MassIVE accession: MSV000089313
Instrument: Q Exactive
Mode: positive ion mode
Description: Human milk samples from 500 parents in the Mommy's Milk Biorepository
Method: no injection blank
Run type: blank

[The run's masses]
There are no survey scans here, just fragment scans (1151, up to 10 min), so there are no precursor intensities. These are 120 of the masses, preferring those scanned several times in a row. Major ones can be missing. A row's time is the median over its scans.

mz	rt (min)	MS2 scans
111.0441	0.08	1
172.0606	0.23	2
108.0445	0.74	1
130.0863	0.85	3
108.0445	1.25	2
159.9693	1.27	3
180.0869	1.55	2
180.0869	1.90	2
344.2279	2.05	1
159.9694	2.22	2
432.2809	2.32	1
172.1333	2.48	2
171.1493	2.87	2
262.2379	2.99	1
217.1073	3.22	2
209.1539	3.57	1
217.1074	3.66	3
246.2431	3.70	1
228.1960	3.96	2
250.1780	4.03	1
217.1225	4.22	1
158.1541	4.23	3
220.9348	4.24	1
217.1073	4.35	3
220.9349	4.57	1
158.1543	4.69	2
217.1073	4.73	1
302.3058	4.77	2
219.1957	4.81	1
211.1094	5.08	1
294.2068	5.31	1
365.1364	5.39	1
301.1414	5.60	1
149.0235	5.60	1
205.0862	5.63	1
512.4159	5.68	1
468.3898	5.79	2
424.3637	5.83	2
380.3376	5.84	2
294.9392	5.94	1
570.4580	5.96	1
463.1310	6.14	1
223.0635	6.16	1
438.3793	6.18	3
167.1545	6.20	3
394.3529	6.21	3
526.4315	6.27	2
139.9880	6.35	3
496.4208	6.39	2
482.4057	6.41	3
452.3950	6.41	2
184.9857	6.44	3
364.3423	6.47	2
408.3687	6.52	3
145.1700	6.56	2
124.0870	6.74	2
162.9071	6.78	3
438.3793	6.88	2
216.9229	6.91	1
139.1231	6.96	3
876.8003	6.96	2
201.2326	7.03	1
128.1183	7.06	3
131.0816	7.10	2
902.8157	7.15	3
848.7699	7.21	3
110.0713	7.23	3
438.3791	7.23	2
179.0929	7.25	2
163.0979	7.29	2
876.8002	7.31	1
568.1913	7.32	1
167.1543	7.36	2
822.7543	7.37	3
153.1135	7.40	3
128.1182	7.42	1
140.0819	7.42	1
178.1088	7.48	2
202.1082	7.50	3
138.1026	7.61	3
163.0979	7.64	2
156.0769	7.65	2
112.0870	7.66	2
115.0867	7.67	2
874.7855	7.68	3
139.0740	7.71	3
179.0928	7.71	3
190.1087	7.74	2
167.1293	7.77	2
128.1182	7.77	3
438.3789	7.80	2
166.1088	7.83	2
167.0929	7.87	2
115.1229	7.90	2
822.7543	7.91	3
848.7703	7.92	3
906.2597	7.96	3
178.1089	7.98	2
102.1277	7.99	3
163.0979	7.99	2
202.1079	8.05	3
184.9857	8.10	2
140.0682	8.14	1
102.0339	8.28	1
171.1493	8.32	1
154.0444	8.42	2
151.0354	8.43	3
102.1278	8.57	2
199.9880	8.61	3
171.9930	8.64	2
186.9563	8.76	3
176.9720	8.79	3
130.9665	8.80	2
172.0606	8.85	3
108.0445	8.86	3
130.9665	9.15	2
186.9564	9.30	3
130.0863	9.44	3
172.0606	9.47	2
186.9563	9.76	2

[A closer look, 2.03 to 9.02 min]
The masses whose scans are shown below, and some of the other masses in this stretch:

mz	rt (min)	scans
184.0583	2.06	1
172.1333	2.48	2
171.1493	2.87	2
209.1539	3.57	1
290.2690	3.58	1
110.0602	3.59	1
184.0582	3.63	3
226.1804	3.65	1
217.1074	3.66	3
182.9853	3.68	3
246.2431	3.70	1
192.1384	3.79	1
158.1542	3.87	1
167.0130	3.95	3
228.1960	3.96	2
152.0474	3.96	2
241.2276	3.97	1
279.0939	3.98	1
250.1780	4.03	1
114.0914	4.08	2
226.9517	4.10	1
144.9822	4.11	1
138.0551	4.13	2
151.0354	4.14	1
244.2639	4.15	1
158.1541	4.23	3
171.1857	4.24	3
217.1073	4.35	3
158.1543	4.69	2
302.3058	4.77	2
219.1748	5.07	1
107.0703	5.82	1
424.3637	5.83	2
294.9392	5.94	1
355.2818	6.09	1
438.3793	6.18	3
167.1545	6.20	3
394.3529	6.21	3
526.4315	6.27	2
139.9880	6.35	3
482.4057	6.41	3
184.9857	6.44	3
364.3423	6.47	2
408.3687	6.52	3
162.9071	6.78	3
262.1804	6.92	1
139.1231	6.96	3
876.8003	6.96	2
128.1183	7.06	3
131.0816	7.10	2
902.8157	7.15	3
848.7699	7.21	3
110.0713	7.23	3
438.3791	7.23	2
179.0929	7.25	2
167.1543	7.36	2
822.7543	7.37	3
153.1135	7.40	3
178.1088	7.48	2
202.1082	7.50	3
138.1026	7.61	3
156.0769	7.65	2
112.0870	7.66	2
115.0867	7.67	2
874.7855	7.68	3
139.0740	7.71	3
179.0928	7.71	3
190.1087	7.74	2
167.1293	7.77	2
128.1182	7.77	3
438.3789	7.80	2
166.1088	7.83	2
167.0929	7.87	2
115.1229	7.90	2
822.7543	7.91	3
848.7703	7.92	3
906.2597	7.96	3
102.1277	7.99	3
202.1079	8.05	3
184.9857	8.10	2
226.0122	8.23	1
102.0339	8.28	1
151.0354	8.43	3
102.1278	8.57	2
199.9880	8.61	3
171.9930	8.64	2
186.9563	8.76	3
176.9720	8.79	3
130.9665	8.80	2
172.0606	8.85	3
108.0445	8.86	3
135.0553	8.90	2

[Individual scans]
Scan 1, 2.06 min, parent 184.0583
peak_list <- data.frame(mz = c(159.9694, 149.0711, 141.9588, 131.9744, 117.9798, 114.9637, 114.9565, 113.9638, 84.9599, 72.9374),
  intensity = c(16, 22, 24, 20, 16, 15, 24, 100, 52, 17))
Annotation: The ion is C6H11NNaO4+. Another ion of the same compound would help confirm this. Some main peaks are unassigned, so the spectrum may be mixed.

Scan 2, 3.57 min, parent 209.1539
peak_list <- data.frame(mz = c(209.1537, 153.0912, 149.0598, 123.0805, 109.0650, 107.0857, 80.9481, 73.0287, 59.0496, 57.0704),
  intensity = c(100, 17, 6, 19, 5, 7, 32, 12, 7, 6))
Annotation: Best ion formula, uncertain: C13H21O2+.
Chance of each structure for C13H20O2 [M+H]+: 2,3,5-trimethyl-6-(2-methylpropoxy)cyclohexa-2,5-dien-1-one, CC1=C(C)C(=O)C(OCC(C)C)=C(C)C1 (14%); 2,3,5-trimethyl-6-pent-2-en-2-yl-2,3-dihydropyran-4-one, CCC=C(C)C1=C(C)C(=O)C(C)C(C)O1 (5%); 2,4,5-trimethyl-3-(2-methylpropoxy)cyclohexa-2,4-dien-1-one, CC1=C(C)C(OCC(C)C)=C(C)C(=O)C1 (4%); other (77%)
Peaks: 57.0704: C4H9+; 59.0496: C3H7O+; 73.0287: C3H5O2+; 107.0857: C8H11+; 109.0650: C7H9O+; 123.0805: C8H11O+; 153.0912: C9H13O2+; 209.1537: precursor

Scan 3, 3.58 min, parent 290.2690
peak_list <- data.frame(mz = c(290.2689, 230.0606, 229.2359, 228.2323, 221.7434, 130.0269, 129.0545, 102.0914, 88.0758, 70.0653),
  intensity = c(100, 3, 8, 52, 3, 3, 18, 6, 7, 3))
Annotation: [M+H]+ of C16H35NO3; a weak lead is 2-[decyl-[2-(2-hydroxyethoxy)ethyl]amino]ethanol, CCCCCCCCCCN(CCO)CCOCCO or something close to it.
Peaks: 70.0653: C4H8N+; 88.0758: C4H10NO+; 102.0914: C5H12NO+; 228.2323: C14H30NO+; 290.2689: precursor

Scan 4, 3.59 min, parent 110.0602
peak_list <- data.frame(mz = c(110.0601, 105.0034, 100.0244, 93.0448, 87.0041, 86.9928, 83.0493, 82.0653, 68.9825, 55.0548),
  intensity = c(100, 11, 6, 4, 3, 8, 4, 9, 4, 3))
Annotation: Best ion formula, uncertain: C6H8NO+. A better scan would help confirm this.

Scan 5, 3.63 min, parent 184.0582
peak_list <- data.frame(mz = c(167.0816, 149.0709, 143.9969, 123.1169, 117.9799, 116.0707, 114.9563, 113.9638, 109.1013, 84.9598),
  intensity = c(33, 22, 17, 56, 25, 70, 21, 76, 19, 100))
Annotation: Best ion formula, uncertain: C6H11NNaO4+. A better scan would help confirm this. Some main peaks are unassigned, so the spectrum may be mixed.

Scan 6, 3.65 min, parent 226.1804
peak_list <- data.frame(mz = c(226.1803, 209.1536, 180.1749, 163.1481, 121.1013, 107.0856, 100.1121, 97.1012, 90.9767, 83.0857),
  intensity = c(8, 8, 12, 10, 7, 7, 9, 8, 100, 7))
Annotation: Best ion formula, uncertain: C13H24NO2+. Some main peaks are unassigned, so the spectrum may be mixed.

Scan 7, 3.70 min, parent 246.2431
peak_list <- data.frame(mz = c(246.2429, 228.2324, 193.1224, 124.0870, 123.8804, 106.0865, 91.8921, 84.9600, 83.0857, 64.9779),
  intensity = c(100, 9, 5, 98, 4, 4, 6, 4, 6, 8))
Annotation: Best ion formula, uncertain: C14H32NO2+.

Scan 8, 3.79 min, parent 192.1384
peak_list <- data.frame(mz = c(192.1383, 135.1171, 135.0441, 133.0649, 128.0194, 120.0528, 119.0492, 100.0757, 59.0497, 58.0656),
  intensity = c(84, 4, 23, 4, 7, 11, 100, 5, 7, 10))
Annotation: Likely DEET, CCN(CC)C(=O)c1cccc(C)c1 (C12H17NO, [M+H]+).
Chance of each structure for C12H17NO [M+H]+: DEET, CCN(CC)C(=O)c1cccc(C)c1 (89%); N,N-diethyl-4-methylbenzamide, CCN(CC)C(=O)c1ccc(C)cc1 (3%); other (8%)
Peaks: 58.0656: C3H8N+; 59.0497: C3H7O+; 100.0757: C5H10NO+; 119.0492: C8H7O+; 133.0649: C9H9O+; 192.1383: precursor

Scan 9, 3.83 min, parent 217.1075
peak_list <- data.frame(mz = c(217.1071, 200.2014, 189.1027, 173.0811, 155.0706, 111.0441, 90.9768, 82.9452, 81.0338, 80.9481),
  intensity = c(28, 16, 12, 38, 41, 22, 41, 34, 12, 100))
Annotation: Best ion formula, uncertain: C10H17O5+. The call may need more than this one scan. Some main peaks are unassigned, so the spectrum may be mixed.

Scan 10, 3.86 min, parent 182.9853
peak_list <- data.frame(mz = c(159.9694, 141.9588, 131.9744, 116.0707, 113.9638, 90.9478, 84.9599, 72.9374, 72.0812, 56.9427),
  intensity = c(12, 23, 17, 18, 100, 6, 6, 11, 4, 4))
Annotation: Reads as inorganic or metal-containing ion.

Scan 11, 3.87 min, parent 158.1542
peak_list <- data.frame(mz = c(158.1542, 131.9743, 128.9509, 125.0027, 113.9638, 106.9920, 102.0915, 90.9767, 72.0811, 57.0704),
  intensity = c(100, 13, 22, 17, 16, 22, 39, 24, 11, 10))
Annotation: Ion C9H20NO+, likely [M+H]+ of C9H19NO; structure open.

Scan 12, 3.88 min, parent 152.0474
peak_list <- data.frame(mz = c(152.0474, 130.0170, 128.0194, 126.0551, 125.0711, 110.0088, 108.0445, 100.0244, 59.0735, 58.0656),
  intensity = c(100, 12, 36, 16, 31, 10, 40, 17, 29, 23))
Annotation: Small ions: 108.0445 C6H6NO+, 58.0656 C3H8N+. Formula: undetermined. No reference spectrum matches.

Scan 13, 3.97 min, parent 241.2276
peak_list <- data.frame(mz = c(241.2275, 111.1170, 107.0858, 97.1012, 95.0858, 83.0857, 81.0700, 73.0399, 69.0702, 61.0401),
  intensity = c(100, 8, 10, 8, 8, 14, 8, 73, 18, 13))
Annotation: Ion C14H29N2O+, likely [M+H]+ of C14H28N2O; structure open.
Peaks: 69.0702: C5H9+; 73.0399: C2H5N2O+; 81.0700: C6H9+; 83.0857: C6H11+; 95.0858: C7H11+; 97.1012: C7H13+; 107.0858: C8H11+; 111.1170: C8H15+; 241.2275: precursor

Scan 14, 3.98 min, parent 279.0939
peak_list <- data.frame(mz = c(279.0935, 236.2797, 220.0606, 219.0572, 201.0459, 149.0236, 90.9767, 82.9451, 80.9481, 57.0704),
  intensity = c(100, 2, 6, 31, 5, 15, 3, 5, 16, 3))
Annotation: Best ion formula, uncertain: C18H16OP+. A better scan would help confirm this.

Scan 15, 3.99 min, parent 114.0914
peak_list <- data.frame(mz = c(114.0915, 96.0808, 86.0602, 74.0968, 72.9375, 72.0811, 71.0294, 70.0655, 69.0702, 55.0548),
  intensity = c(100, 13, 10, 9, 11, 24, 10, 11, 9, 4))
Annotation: Ion C6H12NO+, likely [M+H]+ of C6H11NO; structure open.
Chance of each structure for C6H11NO [M+H]+: 3-iminohexan-2-one, CCCC(=N)C(C)=O (8%); 2-Acetylpyrrolidine, CC(=O)C1CCCN1 (5%); 5-iminohexan-2-one, CC(=N)CCC(C)=O (3%); other (84%)
Peaks: 55.0548: C4H7+; 69.0702: C5H9+; 70.0655: C4H8N+; 72.0811: C4H10N+; 86.0602: C4H8NO+; 96.0808: C6H10N+; 114.0915: precursor

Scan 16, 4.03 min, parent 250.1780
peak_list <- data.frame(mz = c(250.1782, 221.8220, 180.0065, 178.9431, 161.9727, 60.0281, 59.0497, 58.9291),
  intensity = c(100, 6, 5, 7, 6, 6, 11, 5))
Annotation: The ion is C13H25NNaO2+. Another ion of the same compound would help confirm this.

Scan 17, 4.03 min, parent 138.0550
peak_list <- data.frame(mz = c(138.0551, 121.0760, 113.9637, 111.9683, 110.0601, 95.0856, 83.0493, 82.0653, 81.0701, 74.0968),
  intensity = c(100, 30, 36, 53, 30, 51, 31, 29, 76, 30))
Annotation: The ion is C7H8NO2+. A better scan would help confirm this. Some main peaks are unassigned, so the spectrum may be mixed.

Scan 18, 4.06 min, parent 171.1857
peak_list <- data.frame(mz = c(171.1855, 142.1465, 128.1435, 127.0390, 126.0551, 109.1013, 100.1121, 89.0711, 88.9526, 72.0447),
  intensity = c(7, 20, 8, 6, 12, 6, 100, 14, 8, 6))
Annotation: Ion C10H23N2+, likely [M+H]+ of C10H22N2; structure open.
Peaks: 100.1121: C6H14N+; 128.1435: C8H18N+; 171.1855: precursor

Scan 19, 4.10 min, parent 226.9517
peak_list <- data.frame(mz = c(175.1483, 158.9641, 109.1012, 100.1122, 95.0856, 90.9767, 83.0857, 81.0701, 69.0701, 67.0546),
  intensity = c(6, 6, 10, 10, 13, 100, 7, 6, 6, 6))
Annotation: Reads as salt cluster ion.

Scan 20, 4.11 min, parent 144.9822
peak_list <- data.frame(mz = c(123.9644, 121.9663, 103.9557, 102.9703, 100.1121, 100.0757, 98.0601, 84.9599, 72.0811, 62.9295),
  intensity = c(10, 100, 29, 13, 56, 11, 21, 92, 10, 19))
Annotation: Reads as inorganic or metal-containing ion.

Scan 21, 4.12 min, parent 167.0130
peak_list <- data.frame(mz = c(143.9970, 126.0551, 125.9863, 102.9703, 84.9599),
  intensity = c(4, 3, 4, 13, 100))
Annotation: Reads as inorganic or metal-containing ion.

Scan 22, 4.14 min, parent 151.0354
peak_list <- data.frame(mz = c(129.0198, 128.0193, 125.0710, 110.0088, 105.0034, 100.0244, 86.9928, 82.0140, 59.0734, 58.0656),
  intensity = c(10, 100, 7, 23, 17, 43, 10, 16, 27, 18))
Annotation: Likely magnesium adduct ion: MgC5H7N2O2+. A better scan would help confirm this.

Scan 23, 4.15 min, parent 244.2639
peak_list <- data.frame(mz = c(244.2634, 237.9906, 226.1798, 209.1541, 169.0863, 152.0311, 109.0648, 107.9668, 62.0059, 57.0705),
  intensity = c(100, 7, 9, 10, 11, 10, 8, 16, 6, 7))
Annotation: Best ion formula, uncertain: C15H34NO+.

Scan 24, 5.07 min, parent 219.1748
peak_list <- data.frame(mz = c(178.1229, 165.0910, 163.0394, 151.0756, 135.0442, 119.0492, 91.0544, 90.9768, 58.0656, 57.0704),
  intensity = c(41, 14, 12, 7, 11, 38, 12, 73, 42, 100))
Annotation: Best ion formula, uncertain: C15H23O+. Some main peaks are unassigned, so the spectrum may be mixed.

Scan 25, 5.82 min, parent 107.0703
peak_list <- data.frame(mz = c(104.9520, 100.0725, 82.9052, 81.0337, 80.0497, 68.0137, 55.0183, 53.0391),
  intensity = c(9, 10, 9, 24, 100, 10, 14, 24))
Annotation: Ion C4H11O3+, likely [M+H]+ of C4H10O3; structure open. Some main peaks are unassigned, so the spectrum may be mixed.

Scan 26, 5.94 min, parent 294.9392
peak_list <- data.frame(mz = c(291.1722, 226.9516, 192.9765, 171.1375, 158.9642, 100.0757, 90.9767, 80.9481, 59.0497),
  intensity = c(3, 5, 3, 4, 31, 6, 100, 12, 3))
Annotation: Reads as salt cluster ion.

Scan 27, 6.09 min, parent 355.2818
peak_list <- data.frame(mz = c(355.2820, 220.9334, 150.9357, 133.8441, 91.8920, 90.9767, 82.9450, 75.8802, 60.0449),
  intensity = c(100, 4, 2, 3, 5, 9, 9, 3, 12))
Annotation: The ion is C19H40NaO4+. Another ion of the same compound would help confirm this.

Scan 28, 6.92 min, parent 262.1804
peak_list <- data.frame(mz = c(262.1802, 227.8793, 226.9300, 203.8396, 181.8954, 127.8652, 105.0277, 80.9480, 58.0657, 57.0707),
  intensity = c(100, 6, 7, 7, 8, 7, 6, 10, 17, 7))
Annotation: Best ion formula, uncertain: C16H24NO2+.

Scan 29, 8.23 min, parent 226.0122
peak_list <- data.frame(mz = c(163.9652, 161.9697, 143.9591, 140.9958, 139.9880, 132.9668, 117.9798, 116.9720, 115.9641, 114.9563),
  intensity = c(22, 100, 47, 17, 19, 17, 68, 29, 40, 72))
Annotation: Reads as inorganic or metal-containing ion.

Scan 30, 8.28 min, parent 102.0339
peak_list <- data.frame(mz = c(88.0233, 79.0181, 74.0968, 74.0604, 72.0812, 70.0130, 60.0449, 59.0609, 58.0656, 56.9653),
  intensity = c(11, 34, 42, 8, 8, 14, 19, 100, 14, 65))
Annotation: Formula: undetermined. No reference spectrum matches.

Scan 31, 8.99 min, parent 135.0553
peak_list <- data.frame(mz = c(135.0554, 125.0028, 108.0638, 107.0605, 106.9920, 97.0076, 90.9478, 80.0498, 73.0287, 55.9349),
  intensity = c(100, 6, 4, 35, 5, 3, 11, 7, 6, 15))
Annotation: The ion is C7H7N2O+.

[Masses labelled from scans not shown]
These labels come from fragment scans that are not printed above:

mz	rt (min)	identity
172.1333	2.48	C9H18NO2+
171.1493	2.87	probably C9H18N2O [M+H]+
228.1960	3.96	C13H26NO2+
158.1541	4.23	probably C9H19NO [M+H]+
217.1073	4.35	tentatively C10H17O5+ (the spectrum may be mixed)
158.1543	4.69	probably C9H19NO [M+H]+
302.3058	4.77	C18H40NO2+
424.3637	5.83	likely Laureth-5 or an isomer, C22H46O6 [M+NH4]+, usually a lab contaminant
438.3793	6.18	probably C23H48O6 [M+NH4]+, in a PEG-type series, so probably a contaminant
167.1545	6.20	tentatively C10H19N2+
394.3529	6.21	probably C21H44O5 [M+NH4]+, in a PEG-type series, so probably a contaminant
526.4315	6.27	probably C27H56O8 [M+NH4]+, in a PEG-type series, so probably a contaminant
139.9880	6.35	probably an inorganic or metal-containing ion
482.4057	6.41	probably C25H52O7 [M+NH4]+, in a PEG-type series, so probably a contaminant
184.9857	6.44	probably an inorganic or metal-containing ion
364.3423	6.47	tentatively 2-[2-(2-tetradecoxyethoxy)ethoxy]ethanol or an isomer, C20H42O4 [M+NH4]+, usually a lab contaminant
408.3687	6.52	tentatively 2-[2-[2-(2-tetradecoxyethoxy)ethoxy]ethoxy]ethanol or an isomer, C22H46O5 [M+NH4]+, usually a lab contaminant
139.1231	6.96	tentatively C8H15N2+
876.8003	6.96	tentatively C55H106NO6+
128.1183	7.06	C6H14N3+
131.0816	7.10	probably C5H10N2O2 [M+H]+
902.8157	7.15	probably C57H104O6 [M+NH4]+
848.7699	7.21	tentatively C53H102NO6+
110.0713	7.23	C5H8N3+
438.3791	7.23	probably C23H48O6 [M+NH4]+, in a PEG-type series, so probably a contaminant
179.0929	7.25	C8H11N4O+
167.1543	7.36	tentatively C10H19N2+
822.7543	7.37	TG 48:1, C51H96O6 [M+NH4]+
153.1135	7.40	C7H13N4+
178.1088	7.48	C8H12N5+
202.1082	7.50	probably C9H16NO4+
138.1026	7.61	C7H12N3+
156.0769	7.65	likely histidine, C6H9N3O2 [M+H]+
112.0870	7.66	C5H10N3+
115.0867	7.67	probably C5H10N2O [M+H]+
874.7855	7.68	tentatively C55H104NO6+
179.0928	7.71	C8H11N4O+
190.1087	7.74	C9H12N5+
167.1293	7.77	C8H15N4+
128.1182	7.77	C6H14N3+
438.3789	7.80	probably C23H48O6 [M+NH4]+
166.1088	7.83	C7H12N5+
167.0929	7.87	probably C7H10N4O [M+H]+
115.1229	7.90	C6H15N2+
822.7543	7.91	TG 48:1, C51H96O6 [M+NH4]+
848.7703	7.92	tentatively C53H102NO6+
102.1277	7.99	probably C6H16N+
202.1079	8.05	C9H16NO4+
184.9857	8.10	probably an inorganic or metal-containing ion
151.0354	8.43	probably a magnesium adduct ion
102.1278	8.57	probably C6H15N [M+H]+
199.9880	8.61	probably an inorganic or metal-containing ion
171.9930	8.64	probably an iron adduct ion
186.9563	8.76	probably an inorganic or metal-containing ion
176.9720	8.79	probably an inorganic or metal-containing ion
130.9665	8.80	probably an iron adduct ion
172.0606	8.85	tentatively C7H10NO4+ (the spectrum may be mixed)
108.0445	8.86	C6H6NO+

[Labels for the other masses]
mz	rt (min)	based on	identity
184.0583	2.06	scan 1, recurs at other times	probably C6H11NNaO4+ (the spectrum may be mixed) (perhaps background, or a peak's tail)
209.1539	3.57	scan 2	tentatively C13H21O2+
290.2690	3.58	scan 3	tentatively 2-[decyl-[2-(2-hydroxyethoxy)ethyl]amino]ethanol or an isomer, C16H35NO3 [M+H]+, usually a lab contaminant
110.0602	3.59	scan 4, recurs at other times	tentatively C6H8NO+ (perhaps background, or a peak's tail)
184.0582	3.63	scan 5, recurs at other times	tentatively C6H11NNaO4+ (the spectrum may be mixed) (perhaps background, or a peak's tail)
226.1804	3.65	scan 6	tentatively C13H24NO2+ (the spectrum may be mixed)
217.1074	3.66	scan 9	tentatively C10H17O5+ (the spectrum may be mixed)
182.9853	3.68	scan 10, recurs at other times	probably an inorganic or metal-containing ion (perhaps background, or a peak's tail)
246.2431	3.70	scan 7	tentatively C14H32NO2+
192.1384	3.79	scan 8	likely DEET, C12H17NO [M+H]+
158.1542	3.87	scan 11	probably C9H19NO [M+H]+
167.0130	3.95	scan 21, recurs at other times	probably an inorganic or metal-containing ion (perhaps background, or a peak's tail)
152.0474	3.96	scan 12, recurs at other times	unlabelled (perhaps background, or a peak's tail)
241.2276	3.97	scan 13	probably C14H28N2O [M+H]+
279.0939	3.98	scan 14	tentatively C18H16OP+
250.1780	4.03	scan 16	probably C13H25NNaO2+
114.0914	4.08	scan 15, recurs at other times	probably C6H11NO [M+H]+ (perhaps background, or a peak's tail)
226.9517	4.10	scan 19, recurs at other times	probably a salt cluster ion (perhaps background, or a peak's tail)
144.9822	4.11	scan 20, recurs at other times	probably an inorganic or metal-containing ion (perhaps background, or a peak's tail)
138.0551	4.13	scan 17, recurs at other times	probably C7H8NO2+ (the spectrum may be mixed) (perhaps background, or a peak's tail)
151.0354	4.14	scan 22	probably a magnesium adduct ion
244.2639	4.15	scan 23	tentatively C15H34NO+
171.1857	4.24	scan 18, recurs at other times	probably C10H22N2 [M+H]+ (perhaps background, or a peak's tail)
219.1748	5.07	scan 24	tentatively C15H23O+ (the spectrum may be mixed)
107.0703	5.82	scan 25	probably C4H10O3 [M+H]+ (the spectrum may be mixed)
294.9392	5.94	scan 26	probably a salt cluster ion
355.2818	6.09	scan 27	probably C19H40NaO4+
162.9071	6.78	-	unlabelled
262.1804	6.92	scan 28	tentatively C16H24NO2+
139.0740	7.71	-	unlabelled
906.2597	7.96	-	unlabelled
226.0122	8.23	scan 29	probably an inorganic or metal-containing ion
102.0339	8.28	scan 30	unlabelled
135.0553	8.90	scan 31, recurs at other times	probably C7H7N2O+ (perhaps background, or a peak's tail)